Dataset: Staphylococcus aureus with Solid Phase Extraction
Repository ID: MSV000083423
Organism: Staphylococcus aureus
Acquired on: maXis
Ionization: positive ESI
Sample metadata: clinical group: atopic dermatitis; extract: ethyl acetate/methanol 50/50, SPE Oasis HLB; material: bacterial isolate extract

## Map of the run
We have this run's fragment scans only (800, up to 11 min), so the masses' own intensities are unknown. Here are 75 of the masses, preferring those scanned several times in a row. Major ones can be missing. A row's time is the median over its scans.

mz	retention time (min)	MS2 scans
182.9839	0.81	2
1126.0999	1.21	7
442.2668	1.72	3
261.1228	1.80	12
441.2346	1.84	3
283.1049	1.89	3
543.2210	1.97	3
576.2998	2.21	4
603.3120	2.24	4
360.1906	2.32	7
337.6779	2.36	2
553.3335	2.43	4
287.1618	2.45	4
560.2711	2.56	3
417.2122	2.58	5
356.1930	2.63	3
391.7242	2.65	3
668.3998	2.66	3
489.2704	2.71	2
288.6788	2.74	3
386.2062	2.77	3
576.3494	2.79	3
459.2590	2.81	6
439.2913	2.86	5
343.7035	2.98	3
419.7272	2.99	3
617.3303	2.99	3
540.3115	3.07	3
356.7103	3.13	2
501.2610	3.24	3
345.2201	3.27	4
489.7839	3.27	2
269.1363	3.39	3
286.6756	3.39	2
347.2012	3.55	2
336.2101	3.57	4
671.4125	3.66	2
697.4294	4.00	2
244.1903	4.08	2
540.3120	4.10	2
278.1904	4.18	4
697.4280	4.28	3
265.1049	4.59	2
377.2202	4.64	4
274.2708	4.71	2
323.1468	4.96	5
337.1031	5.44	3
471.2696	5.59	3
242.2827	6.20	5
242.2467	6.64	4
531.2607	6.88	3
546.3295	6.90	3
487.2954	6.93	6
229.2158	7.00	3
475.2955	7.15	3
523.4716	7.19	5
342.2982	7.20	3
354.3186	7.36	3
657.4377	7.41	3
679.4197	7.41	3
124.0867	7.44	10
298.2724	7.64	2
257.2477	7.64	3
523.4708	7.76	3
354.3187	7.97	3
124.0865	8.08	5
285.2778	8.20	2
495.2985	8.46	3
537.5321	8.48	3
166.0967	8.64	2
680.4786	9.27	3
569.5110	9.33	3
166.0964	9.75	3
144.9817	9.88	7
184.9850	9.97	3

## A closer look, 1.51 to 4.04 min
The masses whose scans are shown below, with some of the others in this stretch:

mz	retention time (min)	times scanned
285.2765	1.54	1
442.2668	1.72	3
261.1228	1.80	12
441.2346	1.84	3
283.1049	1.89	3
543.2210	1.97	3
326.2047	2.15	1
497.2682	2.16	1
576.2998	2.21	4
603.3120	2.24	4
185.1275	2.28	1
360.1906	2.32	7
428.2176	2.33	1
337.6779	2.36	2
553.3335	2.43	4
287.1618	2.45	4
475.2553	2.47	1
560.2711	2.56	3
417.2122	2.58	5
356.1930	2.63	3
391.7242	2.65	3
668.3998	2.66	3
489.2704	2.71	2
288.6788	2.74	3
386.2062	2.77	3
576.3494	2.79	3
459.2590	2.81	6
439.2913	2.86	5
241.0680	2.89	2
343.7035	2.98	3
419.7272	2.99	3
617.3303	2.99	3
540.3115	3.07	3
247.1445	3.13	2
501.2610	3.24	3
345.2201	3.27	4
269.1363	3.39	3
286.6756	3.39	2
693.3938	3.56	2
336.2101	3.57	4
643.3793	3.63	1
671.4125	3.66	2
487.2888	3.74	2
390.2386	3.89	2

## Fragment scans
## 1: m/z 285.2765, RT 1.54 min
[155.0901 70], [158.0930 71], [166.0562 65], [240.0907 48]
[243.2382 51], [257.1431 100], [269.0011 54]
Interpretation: Ion formula probably C18H37O2+. A better scan would help confirm this.

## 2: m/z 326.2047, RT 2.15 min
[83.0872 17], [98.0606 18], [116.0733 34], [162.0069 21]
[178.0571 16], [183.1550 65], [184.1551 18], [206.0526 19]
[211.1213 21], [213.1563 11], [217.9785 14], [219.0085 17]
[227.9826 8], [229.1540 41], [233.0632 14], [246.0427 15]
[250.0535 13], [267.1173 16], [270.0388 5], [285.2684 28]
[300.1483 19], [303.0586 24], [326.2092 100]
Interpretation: Ion formula probably C16H28N3O4+. A better scan would help confirm this. Some main peaks are unassigned, so the spectrum may be mixed.

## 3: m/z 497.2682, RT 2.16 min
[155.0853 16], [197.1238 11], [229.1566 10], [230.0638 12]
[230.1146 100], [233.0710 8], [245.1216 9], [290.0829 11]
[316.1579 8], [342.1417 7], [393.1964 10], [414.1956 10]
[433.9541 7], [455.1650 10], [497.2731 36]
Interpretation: Tentatively CCC(C)C(NC(=O)C1CCCN1C(=O)CN)C(=O)N1CCCC1C(=O)NC(CC(N)=O)C(=O)O or a related isomer (C22H36N6O7, [M+H]+). (p = 0.52). Likely class: Polypeptides. A better scan would help confirm this.
Assigned peaks:
497.2731 = C22H37N6O7+ precursor
414.1956 = C17H28N5O7+ loss of C5H9N
393.1964 = C20H29N2O6+ loss of C2H8N4O
342.1417 = C13H20N5O6+ loss of C9H17NO
316.1579 = C12H22N5O5+ loss of C10H15NO2
233.0710 = C15H9N2O+
229.1566 = C16H21O+
197.1238 = C5H17N4O4+
155.0853 = C12H11+

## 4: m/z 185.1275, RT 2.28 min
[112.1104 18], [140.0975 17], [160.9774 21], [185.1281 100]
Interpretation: Ion formula probably C9H17N2O2+. A better scan would help confirm this.

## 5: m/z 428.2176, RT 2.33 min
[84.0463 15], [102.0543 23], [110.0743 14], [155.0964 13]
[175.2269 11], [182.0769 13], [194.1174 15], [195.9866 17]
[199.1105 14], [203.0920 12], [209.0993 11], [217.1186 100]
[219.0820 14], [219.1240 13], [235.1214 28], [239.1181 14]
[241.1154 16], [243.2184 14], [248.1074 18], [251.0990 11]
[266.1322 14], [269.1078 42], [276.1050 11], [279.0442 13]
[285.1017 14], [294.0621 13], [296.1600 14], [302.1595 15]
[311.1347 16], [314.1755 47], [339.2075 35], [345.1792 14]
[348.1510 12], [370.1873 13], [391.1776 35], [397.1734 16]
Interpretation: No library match. No confident formula. Losses from the precursor: CH5N to 397.1734. Small ions: 102.0543 C4H8NO2+.

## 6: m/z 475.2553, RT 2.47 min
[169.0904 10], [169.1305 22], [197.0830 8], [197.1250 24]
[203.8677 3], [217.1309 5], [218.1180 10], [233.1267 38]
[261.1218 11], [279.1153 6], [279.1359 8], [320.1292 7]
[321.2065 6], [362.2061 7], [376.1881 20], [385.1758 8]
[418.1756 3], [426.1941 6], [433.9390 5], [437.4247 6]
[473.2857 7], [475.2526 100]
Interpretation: C24H35N4O6+; most likely C24H34N4O6 as [M+H]+. No structure assigned. A better scan would help confirm this. (p = 0.84).
Assigned peaks:
475.2526 = C24H35N4O6+ precursor
385.1758 = C21H25N2O5+ loss of C3H10N2O
362.2061 = C19H28N3O4+ loss of C5H7NO2
261.1218 = C14H17N2O3+
233.1267 = C13H17N2O2+
218.1180 = C13H16NO2+
197.1250 = C5H17N4O4+
Possible structures for C24H34N4O6 [M+H]+ (probability):
CC(C)C(N)C(=O)N1CCCC1C(=O)NC(Cc1ccc(O)cc1)C(=O)N1CCCC1C(=O)O (in silico): 15%
other: 85%

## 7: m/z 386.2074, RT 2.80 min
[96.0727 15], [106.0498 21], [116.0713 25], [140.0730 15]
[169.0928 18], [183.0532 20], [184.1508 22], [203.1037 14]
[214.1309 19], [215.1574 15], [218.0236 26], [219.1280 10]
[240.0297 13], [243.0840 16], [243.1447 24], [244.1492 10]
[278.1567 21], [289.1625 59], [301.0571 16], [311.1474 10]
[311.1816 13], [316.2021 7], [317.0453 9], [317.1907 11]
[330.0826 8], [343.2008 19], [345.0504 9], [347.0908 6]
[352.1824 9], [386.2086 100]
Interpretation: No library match. No confident formula. Losses from the precursor: HNCO to 343.2008. Small ions: 116.0713 C5H10NO2+.

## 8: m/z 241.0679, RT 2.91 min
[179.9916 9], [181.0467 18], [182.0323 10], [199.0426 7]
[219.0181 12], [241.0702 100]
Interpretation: Ion formula probably C9H14NaO6+.

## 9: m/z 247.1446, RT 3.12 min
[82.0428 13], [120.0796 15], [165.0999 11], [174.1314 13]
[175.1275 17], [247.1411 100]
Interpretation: Ion formula probably C14H19N2O2+. A better scan would help confirm this. (p = 0.90).
Assigned peaks:
247.1411 = C14H19N2O2+ precursor
165.0999 = C9H13N2O+ loss of C5H6O
120.0796 = C8H10N+ loss of C6H9NO2

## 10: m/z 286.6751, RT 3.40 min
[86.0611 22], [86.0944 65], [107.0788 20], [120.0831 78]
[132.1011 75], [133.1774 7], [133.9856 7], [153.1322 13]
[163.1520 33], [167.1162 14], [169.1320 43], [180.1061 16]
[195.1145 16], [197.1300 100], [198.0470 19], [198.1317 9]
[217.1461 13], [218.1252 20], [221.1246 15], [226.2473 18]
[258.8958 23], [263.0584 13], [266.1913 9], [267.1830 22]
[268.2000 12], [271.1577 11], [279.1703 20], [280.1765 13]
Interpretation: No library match. No confident formula. Small ions: 86.0944 C5H12N+, 86.0611 C4H8NO+. Commonly read as 86.0944 (leucine or isoleucine immonium), though other structures fit.

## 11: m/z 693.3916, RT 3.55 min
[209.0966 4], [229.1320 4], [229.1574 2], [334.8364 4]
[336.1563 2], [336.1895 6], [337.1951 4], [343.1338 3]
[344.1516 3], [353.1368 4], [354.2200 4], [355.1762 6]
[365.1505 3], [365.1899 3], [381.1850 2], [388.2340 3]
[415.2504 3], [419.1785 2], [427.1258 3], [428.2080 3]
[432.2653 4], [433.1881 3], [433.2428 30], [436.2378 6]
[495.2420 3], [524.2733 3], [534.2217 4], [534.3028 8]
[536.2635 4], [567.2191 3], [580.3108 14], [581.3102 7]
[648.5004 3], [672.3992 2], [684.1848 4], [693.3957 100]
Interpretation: C35H54N6NaO7+; most likely C35H54N6O7 as [M+Na]+. No structure assigned. (p = 0.86). Likely class: Polypeptides. This ion alone may not settle the call.
Assigned peaks:
693.3957 = C35H54N6NaO7+ precursor
534.2217 = C27H33N3NaO7+ loss of C8H21N3
433.1881 = C20H30N2NaO7+
427.1258 = C20H19N4O7+

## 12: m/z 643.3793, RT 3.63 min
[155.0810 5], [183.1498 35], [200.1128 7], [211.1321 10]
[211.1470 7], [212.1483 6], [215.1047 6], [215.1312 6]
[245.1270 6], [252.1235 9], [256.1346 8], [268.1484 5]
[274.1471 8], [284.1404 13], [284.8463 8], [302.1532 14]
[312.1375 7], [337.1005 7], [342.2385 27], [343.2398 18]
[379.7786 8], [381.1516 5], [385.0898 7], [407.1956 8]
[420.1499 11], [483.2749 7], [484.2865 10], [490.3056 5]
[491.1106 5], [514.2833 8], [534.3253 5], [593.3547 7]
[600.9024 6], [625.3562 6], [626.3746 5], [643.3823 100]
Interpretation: Ion formula probably C33H51N6O7+. The call may need more than this one scan. (p = 0.59).
Assigned peaks:
643.3823 = C33H51N6O7+ precursor
420.1499 = C18H22N5O7+
312.1375 = C22H18NO+
302.1532 = C21H20NO+
274.1471 = C10H20N5O4+
268.1484 = C9H22N3O6+
256.1346 = C16H18NO2+
245.1270 = C14H17N2O2+
212.1483 = C9H18N5O+
211.1470 = C16H19+
211.1321 = C12H19O3+
200.1128 = C7H14N5O2+
183.1498 = C10H19N2O+
155.0810 = C7H11N2O2+

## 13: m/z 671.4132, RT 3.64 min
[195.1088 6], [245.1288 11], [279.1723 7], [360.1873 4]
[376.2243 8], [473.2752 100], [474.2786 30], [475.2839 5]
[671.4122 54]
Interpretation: Tentatively CC(C)CC(NC(=O)C(Cc1ccccc1)NC(=O)C1CCCN1C(=O)C1CCCN1C(=O)C(NC(=O)C(N)C(C)C)C(C)C)C(=O)O or a related isomer (C35H54N6O7, [M+H]+). (p = 0.57). Likely class: Polypeptides.
Assigned peaks:
671.4122 = C35H55N6O7+ precursor
195.1088 = C5H15N4O4+

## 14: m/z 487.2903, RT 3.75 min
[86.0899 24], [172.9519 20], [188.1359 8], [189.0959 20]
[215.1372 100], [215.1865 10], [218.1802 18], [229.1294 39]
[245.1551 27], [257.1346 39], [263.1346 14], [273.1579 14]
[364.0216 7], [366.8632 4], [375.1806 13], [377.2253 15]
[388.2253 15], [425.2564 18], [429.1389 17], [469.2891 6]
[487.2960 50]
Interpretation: Ion formula probably C26H39N4O5+. A better scan would help confirm this. (p = 0.74).
Assigned peaks:
425.2564 = C24H33N4O3+ loss of C2H6O2
273.1579 = C16H21N2O2+
263.1346 = C9H19N4O5+
257.1346 = C13H21O5+
245.1551 = C16H21O2+
229.1294 = C9H17N4O3+
215.1865 = C10H23N4O+
215.1372 = C10H19N2O3+
189.0959 = C6H13N4O3+

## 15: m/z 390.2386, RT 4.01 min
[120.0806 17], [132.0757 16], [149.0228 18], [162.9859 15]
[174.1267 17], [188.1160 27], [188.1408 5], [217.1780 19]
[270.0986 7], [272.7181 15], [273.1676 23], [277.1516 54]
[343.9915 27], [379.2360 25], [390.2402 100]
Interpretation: Ion formula probably C21H32N3O4+. (p = 0.51).
Assigned peaks:
390.2402 = C21H32N3O4+ precursor
277.1516 = C15H21N2O3+ loss of C6H11NO
217.1780 = C12H25O3+ loss of C9H7N3O
188.1160 = C11H14N3+
174.1267 = C12H16N+
149.0228 = C8H5O3+
132.0757 = C4H10N3O2+
120.0806 = C8H10N+
Possible structures for C21H31N3O4 [M+H]+ (probability):
CCC(C)C(N)C(=O)N1CCC(C(=O)NC(Cc2ccccc2)C(=O)O)CC1: 44%
other: 56%

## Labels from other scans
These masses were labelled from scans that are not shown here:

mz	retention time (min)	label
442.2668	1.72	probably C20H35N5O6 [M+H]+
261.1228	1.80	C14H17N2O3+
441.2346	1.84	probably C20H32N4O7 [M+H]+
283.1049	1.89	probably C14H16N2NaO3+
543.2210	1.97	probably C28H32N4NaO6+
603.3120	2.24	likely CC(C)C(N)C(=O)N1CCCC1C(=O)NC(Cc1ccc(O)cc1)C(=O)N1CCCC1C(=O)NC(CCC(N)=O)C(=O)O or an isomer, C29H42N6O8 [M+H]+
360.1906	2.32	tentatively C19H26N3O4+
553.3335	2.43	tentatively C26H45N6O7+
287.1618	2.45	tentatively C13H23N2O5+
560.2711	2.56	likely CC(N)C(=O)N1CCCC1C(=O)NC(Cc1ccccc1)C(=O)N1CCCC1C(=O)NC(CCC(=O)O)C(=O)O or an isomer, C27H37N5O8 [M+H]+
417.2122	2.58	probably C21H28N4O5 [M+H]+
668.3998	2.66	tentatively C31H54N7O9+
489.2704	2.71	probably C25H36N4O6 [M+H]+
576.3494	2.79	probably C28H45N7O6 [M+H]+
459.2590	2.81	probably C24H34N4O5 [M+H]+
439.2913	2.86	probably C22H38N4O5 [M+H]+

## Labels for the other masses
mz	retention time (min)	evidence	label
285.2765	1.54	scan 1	tentatively C18H37O2+
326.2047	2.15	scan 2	tentatively C16H28N3O4+ (the spectrum may be mixed)
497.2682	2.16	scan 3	tentatively CCC(C)C(NC(=O)C1CCCN1C(=O)CN)C(=O)N1CCCC1C(=O)NC(CC(N)=O)C(=O)O or an isomer, C22H36N6O7 [M+H]+
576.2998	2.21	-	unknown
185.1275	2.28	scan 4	tentatively C9H17N2O2+
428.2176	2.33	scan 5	unknown
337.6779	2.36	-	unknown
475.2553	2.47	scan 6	probably C24H34N4O6 [M+H]+
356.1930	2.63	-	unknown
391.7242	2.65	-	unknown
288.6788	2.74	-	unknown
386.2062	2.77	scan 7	unknown
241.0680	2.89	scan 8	tentatively C9H14NaO6+
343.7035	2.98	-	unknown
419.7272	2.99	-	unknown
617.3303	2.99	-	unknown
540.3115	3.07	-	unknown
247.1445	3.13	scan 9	tentatively C14H19N2O2+
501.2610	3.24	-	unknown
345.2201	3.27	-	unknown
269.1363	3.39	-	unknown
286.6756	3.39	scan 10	unknown
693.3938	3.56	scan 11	probably C35H54N6O7 [M+Na]+
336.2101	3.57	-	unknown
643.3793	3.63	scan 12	tentatively C33H51N6O7+
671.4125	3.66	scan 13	tentatively CC(C)CC(NC(=O)C(Cc1ccccc1)NC(=O)C1CCCN1C(=O)C1CCCN1C(=O)C(NC(=O)C(N)C(C)C)C(C)C)C(=O)O or an isomer, C35H54N6O7 [M+H]+
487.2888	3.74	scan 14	tentatively C26H39N4O5+
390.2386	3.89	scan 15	tentatively C21H32N3O4+